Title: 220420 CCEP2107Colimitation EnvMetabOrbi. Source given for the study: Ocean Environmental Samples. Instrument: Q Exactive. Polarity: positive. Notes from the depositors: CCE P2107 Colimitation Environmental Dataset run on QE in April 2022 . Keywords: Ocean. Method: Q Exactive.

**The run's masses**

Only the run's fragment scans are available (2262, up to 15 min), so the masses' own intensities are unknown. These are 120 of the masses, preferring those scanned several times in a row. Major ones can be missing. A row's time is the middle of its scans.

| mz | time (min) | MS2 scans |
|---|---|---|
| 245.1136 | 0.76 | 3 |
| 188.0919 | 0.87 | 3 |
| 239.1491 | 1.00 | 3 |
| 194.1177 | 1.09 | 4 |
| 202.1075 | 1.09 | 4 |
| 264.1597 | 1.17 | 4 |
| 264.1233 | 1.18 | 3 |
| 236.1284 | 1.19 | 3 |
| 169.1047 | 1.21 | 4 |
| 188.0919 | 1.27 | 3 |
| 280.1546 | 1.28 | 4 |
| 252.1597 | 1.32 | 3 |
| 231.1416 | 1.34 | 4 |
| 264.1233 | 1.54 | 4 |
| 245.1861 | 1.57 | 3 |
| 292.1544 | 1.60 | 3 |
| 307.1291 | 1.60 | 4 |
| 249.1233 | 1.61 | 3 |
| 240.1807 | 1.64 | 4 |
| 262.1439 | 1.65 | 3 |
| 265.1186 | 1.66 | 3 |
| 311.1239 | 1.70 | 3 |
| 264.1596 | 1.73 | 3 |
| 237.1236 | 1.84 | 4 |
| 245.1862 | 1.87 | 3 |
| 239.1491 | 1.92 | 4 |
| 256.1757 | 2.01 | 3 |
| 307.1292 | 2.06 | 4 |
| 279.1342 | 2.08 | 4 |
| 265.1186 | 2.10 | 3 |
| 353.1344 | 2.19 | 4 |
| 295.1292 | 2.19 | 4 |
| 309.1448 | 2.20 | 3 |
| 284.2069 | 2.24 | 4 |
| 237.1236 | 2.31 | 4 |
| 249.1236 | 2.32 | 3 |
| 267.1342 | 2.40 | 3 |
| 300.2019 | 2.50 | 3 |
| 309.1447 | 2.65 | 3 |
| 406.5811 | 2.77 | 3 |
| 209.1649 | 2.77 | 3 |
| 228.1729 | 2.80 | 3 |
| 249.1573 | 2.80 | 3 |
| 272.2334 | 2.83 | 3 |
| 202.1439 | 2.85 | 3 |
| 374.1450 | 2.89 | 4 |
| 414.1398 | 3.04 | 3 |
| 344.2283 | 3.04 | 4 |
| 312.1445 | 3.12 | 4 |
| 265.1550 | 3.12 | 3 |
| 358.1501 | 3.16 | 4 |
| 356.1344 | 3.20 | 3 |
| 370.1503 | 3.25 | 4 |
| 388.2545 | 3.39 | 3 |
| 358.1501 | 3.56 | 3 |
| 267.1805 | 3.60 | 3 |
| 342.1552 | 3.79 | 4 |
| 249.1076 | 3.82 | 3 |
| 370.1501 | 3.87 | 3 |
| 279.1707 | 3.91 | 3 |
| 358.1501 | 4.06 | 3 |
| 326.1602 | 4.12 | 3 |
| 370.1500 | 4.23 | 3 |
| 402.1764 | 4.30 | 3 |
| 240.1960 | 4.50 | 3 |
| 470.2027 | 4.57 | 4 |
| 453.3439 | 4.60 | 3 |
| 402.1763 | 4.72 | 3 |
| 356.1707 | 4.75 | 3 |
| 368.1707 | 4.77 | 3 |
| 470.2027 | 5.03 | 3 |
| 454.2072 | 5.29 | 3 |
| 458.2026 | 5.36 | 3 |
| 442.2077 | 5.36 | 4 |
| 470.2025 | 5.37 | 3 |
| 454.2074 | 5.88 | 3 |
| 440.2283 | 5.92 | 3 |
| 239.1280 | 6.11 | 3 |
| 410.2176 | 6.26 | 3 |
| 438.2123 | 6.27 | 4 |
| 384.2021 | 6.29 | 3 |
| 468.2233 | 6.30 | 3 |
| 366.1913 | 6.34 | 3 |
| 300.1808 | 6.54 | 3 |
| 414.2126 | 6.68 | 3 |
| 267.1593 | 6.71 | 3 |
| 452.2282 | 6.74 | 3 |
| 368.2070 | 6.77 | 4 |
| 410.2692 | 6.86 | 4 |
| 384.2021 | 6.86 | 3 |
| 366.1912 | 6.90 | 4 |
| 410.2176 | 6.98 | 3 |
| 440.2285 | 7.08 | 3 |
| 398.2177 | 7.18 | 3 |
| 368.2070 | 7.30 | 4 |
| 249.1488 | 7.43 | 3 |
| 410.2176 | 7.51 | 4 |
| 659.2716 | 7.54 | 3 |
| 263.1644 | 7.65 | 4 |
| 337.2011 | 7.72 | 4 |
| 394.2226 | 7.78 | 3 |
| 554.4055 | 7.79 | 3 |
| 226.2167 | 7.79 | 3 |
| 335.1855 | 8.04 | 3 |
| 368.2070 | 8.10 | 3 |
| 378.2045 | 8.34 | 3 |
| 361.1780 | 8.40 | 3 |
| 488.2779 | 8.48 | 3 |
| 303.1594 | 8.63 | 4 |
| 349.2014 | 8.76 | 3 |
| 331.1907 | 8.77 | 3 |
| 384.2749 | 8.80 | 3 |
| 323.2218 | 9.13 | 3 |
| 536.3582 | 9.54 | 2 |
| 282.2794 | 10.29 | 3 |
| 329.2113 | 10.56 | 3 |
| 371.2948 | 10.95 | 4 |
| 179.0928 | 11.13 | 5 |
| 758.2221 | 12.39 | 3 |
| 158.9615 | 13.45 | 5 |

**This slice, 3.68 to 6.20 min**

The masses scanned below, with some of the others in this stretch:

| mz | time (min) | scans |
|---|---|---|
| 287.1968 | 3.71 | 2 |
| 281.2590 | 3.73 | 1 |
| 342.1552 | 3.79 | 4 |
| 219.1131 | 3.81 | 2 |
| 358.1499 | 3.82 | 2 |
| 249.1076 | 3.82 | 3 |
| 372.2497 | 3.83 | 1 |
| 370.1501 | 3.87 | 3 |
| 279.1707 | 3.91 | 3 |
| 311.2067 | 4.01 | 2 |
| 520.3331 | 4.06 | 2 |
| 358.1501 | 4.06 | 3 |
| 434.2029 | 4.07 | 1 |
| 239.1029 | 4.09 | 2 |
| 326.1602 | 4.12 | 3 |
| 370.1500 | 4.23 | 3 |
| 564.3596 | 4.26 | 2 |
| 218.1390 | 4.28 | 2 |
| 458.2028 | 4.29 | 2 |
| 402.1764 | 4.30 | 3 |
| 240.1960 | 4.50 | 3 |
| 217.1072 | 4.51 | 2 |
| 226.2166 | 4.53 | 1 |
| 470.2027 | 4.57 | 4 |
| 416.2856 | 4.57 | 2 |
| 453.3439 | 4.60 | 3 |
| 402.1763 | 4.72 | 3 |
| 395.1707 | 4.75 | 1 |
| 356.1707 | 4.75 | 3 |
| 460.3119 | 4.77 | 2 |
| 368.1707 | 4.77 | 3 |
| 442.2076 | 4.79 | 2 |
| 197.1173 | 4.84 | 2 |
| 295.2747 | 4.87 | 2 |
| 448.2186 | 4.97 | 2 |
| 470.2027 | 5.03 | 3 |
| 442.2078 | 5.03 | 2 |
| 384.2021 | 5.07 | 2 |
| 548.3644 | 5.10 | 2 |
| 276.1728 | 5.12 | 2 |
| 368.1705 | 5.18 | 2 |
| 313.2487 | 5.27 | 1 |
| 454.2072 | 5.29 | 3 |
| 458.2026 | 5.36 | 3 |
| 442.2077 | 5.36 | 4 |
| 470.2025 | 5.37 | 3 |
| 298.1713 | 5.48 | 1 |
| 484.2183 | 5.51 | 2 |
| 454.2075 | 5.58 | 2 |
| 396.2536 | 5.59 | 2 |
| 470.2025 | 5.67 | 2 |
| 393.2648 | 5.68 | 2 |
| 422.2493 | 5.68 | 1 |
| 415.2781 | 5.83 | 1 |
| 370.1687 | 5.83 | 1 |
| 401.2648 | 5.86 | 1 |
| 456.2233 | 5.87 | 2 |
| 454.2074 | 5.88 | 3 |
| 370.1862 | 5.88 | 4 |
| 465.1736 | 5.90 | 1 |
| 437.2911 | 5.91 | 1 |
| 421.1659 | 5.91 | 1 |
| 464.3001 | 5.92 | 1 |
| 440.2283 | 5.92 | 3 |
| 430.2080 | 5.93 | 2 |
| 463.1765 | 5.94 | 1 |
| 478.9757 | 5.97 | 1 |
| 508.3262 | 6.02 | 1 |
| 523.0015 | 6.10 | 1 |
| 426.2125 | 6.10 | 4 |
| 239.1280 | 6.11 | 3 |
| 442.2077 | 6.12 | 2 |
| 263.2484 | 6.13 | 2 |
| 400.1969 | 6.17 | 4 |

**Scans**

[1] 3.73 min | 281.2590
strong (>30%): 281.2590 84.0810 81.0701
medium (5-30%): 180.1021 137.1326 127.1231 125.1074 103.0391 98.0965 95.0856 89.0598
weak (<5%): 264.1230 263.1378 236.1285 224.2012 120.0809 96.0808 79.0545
Composition C17H33N2O+; not identified further.
Peak assignments:
  81.0701 C6H9+
  84.0810 C5H10N+
  95.0856 C7H11+
  98.0965 C6H12N+
  120.0809 C8H10N+
  125.1074 C7H13N2+
  127.1231 C7H15N2+
  137.1326 C10H17+
  281.2590 precursor

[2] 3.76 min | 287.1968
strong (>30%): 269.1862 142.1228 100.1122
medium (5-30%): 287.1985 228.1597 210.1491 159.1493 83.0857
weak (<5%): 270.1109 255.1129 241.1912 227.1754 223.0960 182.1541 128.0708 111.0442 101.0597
Likely formula C14H26N2O4 ([M+H]+, ion C14H27N2O4+).
Peak assignments:
  83.0857 C6H11+
  100.1122 C6H14N+
  142.1228 C8H16NO+
  159.1493 C8H19N2O+
  182.1541 C11H20NO+
  210.1491 C12H20NO2+ loss of C2H7NO2
  228.1597 C12H22NO3+ loss of C2H5NO
  269.1862 C14H25N2O3+ loss of H2O
  287.1985 precursor
Possible structures for C14H26N2O4 [M+H]+ (probability):
  CC(=O)NCCCCCCNC(=O)CCCCC(=O)O (in silico), p=0.17
  other, p=0.83

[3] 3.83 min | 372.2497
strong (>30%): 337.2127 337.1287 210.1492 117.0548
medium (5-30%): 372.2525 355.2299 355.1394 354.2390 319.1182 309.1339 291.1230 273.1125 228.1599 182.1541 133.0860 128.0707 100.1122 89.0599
Likely formula C18H33N3O5 ([M+H]+, ion C18H34N3O5+).
Peak assignments:
  100.1122 C6H14N+
  117.0548 C5H9O3+
  128.0707 C6H10NO2+
  182.1541 C11H20NO+
  210.1492 C12H20NO2+
  228.1599 C12H22NO3+
  337.2127 C18H29N2O4+ loss of H2O + NH3
  354.2390 C18H32N3O4+ loss of H2O
  372.2525 precursor

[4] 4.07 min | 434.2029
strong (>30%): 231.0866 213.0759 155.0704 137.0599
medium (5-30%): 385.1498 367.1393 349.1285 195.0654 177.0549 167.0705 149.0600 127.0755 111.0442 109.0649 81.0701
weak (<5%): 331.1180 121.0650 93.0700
Likely formula C19H28O10 ([M+NH4]+, ion C19H32NO10+).
Peak assignments:
  81.0701 C6H9+
  93.0700 C7H9+
  109.0649 C7H9O+
  111.0442 C6H7O2+
  121.0650 C8H9O+
  127.0755 C7H11O2+
  137.0599 C8H9O2+
  149.0600 C9H9O2+
  155.0704 C8H11O3+
  167.0705 C9H11O3+
  177.0549 C10H9O3+
  195.0654 C10H11O4+
  213.0759 C10H13O5+
  231.0866 C10H15O6+
  331.1180 C18H19O6+
  349.1285 C18H21O7+
  367.1393 C18H23O8+
  385.1498 C18H25O9+

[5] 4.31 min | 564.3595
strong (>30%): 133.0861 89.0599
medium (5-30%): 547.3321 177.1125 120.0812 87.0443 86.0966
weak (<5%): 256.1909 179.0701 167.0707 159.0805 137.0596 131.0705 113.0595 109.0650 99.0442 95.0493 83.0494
Composition C24H54NO13+; not identified further.
Peak assignments:
  87.0443 C4H7O2+
  89.0599 C4H9O2+
  95.0493 C6H7O+
  177.1125 C8H17O4+
  547.3321 C24H51O13+ loss of NH3

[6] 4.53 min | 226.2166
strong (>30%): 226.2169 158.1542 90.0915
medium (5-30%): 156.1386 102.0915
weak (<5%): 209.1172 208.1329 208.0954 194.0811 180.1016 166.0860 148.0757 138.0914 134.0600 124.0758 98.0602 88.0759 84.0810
Composition C14H28NO+; not identified further.
Peak assignments:
  84.0810 C5H10N+
  90.0915 C4H12NO+
  98.0602 C5H8NO+
  102.0915 C5H12NO+
  156.1386 C9H18NO+ loss of C5H10
  158.1542 C9H20NO+ loss of C5H8
  226.2169 precursor

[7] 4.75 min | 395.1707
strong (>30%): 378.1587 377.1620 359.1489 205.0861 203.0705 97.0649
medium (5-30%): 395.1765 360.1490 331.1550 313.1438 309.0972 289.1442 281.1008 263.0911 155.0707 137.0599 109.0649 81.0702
Likely formula C20H26O8 ([M+H]+, ion C20H27O8+).
Peak assignments:
  81.0702 C6H9+
  97.0649 C6H9O+
  109.0649 C7H9O+
  137.0599 C8H9O2+
  155.0707 C8H11O3+
  203.0705 C12H11O3+
  205.0861 C12H13O3+
  263.0911 C14H15O5+
  289.1442 C17H21O4+
  309.0972 C15H17O7+ loss of C5H10O
  313.1438 C19H21O4+
  331.1550 C19H23O5+ loss of CH2O2 + H2O
  359.1489 C20H23O6+ loss of 2 H2O

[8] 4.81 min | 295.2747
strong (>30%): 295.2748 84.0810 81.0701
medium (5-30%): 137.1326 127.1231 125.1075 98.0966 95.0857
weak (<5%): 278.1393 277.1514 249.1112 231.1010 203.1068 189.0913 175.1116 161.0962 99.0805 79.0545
Best ion formula, uncertain: C18H35N2O+.
Peak assignments:
  79.0545 C6H7+
  81.0701 C6H9+
  84.0810 C5H10N+
  95.0857 C7H11+
  98.0966 C6H12N+
  99.0805 C6H11O+
  125.1075 C7H13N2+
  127.1231 C7H15N2+
  137.1326 C10H17+
  161.0962 C11H13O+
  295.2748 precursor

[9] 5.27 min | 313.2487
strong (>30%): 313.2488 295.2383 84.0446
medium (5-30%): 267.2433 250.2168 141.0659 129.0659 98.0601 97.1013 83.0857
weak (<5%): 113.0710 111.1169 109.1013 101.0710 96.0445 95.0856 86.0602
Composition C17H33N2O3+; not identified further.
Peak assignments:
  83.0857 C6H11+
  84.0446 C4H6NO+
  96.0445 C5H6NO+
  97.1013 C7H13+
  98.0601 C5H8NO+
  129.0659 C5H9N2O2+
  141.0659 C6H9N2O2+
  250.2168 C16H28NO+ loss of CH5NO2
  267.2433 C16H31N2O+ loss of CH2O2
  295.2383 C17H31N2O2+ loss of H2O
  313.2488 precursor

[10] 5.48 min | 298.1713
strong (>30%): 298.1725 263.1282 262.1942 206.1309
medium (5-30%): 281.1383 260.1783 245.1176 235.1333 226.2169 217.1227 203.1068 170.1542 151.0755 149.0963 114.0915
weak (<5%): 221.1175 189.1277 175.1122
Losses from the precursor: HCl to 262.1942.

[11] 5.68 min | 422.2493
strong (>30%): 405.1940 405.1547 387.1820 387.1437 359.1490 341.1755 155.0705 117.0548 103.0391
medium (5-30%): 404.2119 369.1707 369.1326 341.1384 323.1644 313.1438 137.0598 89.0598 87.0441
Low-mass fragments fit 155.0705 C8H11O3+, 137.0598 C8H9O2+, 117.0548 C5H9O3+, 103.0391 C4H7O3+, 89.0598 C4H9O2+, 87.0441 C4H7O2+.

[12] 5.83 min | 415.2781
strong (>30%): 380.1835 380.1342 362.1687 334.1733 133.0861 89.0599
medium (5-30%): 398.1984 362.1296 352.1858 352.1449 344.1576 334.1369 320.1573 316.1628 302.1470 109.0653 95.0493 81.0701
Low-mass fragments fit 109.0653 C7H9O+, 95.0493 C6H7O+, 89.0599 C4H9O2+, 81.0701 C6H9+.

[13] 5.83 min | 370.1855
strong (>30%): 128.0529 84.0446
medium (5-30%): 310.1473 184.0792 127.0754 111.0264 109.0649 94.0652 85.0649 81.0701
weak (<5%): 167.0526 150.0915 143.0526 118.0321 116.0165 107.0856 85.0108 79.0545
Best ion formula, uncertain: C18H28NO7+. This scan alone may not settle the call.
Peak assignments:
  81.0701 C6H9+
  85.0649 C5H9O+
  109.0649 C7H9O+
  127.0754 C7H11O2+

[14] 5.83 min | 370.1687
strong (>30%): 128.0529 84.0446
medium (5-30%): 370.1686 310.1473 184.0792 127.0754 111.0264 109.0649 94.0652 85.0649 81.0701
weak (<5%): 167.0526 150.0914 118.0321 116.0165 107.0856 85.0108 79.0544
Likely formula C18H27NO5S ([M+H]+, ion C18H28NO5S+).
Peak assignments:
  81.0701 C6H9+
  84.0446 C4H6NO+
  85.0649 C5H9O+
  94.0652 C6H8N+
  109.0649 C7H9O+
  111.0264 C6H7S+
  116.0165 C4H6NOS+
  118.0321 C4H8NOS+
  127.0754 C7H11O2+
  128.0529 C6H10NS+
  184.0792 C9H14NOS+
  310.1473 C16H24NO3S+ loss of C2H4O2
  370.1686 precursor

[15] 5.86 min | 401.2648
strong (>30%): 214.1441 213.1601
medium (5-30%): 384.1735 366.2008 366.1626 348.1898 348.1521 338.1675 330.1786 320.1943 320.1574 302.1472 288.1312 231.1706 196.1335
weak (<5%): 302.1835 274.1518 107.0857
[M+H]+ of C20H36N2O6; a weak lead is 9-[2-(8-carboxyoctanoylamino)ethylamino]-9-oxononanoic acid, O=C(O)CCCCCCCC(=O)NCCNC(=O)CCCCCCCC(=O)O or something close to it.
Peak assignments:
  107.0857 C8H11+
  196.1335 C11H18NO2+
  213.1601 C11H21N2O2+
  214.1441 C11H20NO3+
  231.1706 C11H23N2O3+
Possible structures for C20H36N2O6 [M+H]+ (probability):
  9-[2-(8-carboxyoctanoylamino)ethylamino]-9-oxononanoic acid, O=C(O)CCCCCCCC(=O)NCCNC(=O)CCCCCCCC(=O)O, p=0.26
  other, p=0.74

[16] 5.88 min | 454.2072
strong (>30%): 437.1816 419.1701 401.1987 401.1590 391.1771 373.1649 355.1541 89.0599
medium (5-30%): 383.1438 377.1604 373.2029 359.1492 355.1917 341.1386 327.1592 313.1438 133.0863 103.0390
Likely formula C22H28O9 ([M+NH4]+, ion C22H32NO9+).
Peak assignments:
  89.0599 C4H9O2+
  103.0390 C4H7O3+
  313.1438 C19H21O4+
  327.1592 C20H23O4+
  341.1386 C20H21O5+
  355.1541 C21H23O5+
  359.1492 C20H23O6+
  373.1649 C21H25O6+
  377.1604 C20H25O7+ loss of C2H7NO2
  401.1590 C22H25O7+ loss of 2 H2O + NH3
  419.1701 C22H27O8+ loss of H2O + NH3
  437.1816 C22H29O9+ loss of NH3

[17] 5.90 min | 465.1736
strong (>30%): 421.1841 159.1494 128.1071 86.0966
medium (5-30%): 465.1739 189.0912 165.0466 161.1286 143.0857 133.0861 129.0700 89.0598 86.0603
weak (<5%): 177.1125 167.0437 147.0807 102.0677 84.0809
Losses from the precursor: CO2 to 421.1841. Low-mass fragments fit 161.1286 C7H17N2O2+, 159.1494 C8H19N2O+, 143.0857 C11H11+, 129.0700 C10H9+, 128.1071 C7H14NO+, 89.0598 C4H9O2+, 86.0966 C5H12N+, 86.0603 C4H8NO+. Formula candidates: C19H25N6O8+ 0.26.

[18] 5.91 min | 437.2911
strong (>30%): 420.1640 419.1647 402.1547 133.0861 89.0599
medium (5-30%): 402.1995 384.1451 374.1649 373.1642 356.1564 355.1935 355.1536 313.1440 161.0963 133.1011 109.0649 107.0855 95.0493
Low-mass fragments fit 109.0649 C7H9O+, 107.0855 C8H11+, 95.0493 C6H7O+, 89.0599 C4H9O2+.

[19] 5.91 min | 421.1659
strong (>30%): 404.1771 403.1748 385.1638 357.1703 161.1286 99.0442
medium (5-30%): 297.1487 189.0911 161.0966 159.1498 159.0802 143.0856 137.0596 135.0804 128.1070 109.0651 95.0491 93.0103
Low-mass fragments fit 161.1286 C7H17N2O2+, 159.1498 C8H19N2O+, 159.0802 C11H11O+, 143.0856 C11H11+, 135.0804 C9H11O+, 128.1070 C7H14NO+, 109.0651 C7H9O+, 99.0442 C5H7O2+, 95.0491 C6H7O+.

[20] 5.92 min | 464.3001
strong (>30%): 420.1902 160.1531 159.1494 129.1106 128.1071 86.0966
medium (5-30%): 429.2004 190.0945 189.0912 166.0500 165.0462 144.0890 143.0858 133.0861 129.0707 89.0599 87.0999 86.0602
Low-mass fragments fit 159.1494 C8H19N2O+, 143.0858 C11H11+, 128.1071 C7H14NO+, 89.0599 C4H9O2+, 86.0966 C5H12N+, 86.0602 C4H8NO+.

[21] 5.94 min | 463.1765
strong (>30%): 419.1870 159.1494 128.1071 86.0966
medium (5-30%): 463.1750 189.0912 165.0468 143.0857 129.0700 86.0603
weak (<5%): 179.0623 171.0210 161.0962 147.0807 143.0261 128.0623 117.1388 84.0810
Best ion formula, uncertain: C21H33Cl2N2O5+.
Peak assignments:
  86.0603 C4H8NO+
  86.0966 C5H12N+
  128.1071 C7H14NO+
  129.0700 C10H9+
  143.0857 C11H11+
  159.1494 C8H19N2O+
  165.0468 C10H10Cl+
  189.0912 C12H13O2+
  419.1870 C20H33Cl2N2O3+ loss of CO2
  463.1750 precursor

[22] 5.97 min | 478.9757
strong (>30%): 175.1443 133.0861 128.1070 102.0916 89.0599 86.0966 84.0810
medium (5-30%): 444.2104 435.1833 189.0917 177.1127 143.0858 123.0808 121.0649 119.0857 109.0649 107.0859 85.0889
Low-mass fragments fit 143.0858 C11H11+, 128.1070 C7H14NO+, 123.0808 C8H11O+, 121.0649 C8H9O+, 119.0857 C9H11+, 109.0649 C7H9O+, 107.0859 C8H11+, 102.0916 C5H12NO+, 89.0599 C4H9O2+, 86.0966 C5H12N+, 84.0810 C5H10N+.

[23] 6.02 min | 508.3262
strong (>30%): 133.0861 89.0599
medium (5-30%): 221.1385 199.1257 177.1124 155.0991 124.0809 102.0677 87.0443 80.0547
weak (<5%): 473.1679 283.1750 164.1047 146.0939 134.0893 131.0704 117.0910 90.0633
Best ion formula, uncertain: C28H46NO7+. This scan alone may not settle the call.
Peak assignments:
  87.0443 C4H7O2+
  131.0704 C6H11O3+

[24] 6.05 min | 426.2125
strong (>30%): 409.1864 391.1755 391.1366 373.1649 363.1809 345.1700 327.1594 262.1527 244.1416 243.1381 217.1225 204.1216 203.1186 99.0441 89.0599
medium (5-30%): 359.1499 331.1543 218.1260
Likely formula C21H28O8 ([M+NH4]+, ion C21H32NO8+).
Peak assignments:
  89.0599 C4H9O2+
  99.0441 C5H7O2+
  217.1225 C14H17O2+
  243.1381 C16H19O2+
  327.1594 C20H23O4+
  331.1543 C19H23O5+
  345.1700 C20H25O5+
  359.1499 C20H23O6+
  363.1809 C20H27O6+ loss of CH5NO2
  373.1649 C21H25O6+ loss of 2 H2O + NH3
  391.1755 C21H27O7+ loss of H2O + NH3
  409.1864 C21H29O8+ loss of NH3

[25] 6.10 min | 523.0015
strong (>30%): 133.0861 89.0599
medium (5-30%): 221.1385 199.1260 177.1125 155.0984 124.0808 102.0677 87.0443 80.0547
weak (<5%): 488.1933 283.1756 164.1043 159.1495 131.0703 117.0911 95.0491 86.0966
Low-mass fragments fit 89.0599 C4H9O2+, 87.0443 C4H7O2+.

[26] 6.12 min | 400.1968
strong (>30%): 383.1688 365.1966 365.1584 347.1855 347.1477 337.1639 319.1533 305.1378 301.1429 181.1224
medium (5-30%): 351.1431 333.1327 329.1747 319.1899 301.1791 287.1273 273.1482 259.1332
Likely formula C19H26O8 ([M+NH4]+, ion C19H30NO8+).

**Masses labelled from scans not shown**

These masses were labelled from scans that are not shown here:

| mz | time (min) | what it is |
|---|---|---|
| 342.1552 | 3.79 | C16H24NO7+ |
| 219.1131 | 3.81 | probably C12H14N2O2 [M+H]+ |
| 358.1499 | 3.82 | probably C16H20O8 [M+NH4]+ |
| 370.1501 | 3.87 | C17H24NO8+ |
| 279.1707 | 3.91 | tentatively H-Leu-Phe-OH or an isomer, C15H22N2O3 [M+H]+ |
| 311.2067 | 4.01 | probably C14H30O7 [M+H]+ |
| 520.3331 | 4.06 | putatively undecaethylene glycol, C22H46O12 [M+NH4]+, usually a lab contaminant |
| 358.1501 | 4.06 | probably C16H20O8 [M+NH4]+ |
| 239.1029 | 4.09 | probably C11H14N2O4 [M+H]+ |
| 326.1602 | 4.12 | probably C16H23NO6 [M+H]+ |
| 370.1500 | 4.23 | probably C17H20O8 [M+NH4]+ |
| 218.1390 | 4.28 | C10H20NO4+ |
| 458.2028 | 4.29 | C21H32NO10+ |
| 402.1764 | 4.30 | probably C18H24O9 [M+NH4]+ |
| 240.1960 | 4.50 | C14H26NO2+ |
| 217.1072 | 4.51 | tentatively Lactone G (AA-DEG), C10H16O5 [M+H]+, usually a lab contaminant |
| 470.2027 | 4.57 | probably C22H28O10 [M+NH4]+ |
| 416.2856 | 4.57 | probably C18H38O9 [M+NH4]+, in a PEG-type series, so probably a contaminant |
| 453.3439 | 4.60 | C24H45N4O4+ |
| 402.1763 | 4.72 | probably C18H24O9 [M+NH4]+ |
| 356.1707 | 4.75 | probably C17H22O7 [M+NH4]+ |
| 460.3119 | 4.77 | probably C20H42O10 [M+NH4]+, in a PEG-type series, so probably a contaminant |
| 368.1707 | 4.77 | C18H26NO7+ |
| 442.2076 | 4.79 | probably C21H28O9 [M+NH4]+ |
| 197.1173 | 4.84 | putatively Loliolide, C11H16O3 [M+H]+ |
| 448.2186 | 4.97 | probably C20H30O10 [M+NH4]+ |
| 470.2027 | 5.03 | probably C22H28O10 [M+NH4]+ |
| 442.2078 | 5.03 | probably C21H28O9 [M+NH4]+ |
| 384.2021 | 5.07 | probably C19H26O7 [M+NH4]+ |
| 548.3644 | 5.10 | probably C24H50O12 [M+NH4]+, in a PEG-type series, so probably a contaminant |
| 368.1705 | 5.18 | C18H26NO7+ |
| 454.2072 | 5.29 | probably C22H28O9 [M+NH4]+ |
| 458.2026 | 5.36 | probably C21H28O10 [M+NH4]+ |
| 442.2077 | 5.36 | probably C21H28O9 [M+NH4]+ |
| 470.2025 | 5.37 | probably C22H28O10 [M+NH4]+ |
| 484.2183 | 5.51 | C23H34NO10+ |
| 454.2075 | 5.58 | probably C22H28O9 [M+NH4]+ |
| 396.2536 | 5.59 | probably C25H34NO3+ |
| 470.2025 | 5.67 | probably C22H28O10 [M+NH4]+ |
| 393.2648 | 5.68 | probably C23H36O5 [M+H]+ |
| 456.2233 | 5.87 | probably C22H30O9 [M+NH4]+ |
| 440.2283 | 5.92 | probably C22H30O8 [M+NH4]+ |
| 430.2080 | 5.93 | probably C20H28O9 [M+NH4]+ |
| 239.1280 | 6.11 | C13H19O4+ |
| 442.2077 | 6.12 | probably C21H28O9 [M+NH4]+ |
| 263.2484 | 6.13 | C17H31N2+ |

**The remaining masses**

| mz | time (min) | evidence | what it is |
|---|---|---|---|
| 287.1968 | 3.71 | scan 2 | probably C14H26N2O4 [M+H]+ |
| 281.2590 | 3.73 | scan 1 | C17H33N2O+ |
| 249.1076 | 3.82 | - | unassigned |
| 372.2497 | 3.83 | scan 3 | probably C18H33N3O5 [M+H]+ |
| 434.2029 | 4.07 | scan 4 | probably C19H28O10 [M+NH4]+ |
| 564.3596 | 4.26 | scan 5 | C24H54NO13+ |
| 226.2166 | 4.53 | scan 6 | C14H28NO+ |
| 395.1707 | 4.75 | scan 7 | probably C20H26O8 [M+H]+ |
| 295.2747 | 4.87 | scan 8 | tentatively C18H35N2O+ |
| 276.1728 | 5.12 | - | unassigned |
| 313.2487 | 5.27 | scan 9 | C17H33N2O3+ |
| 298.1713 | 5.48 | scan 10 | unassigned |
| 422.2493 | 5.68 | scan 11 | unassigned |
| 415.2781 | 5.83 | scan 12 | unassigned |
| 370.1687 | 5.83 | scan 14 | probably C18H27NO5S [M+H]+ |
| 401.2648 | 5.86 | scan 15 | tentatively 9-[2-(8-carboxyoctanoylamino)ethylamino]-9-oxononanoic acid or an isomer, C20H36N2O6 [M+H]+, usually a lab contaminant |
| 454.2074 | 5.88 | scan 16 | probably C22H28O9 [M+NH4]+ |
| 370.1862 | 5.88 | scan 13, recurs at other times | tentatively C18H28NO7+ (perhaps background, or a peak's tail) |
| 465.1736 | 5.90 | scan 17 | unassigned |
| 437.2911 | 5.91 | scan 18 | unassigned |
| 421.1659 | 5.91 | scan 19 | unassigned |
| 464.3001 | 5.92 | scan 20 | unassigned |
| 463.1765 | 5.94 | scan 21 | tentatively C21H33Cl2N2O5+ |
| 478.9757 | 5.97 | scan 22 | unassigned |
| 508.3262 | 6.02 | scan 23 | tentatively C28H46NO7+ |
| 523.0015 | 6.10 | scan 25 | unassigned |
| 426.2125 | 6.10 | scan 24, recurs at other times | probably C21H28O8 [M+NH4]+ (perhaps background, or a peak's tail) |
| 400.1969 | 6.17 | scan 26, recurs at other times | probably C19H26O8 [M+NH4]+ (perhaps background, or a peak's tail) |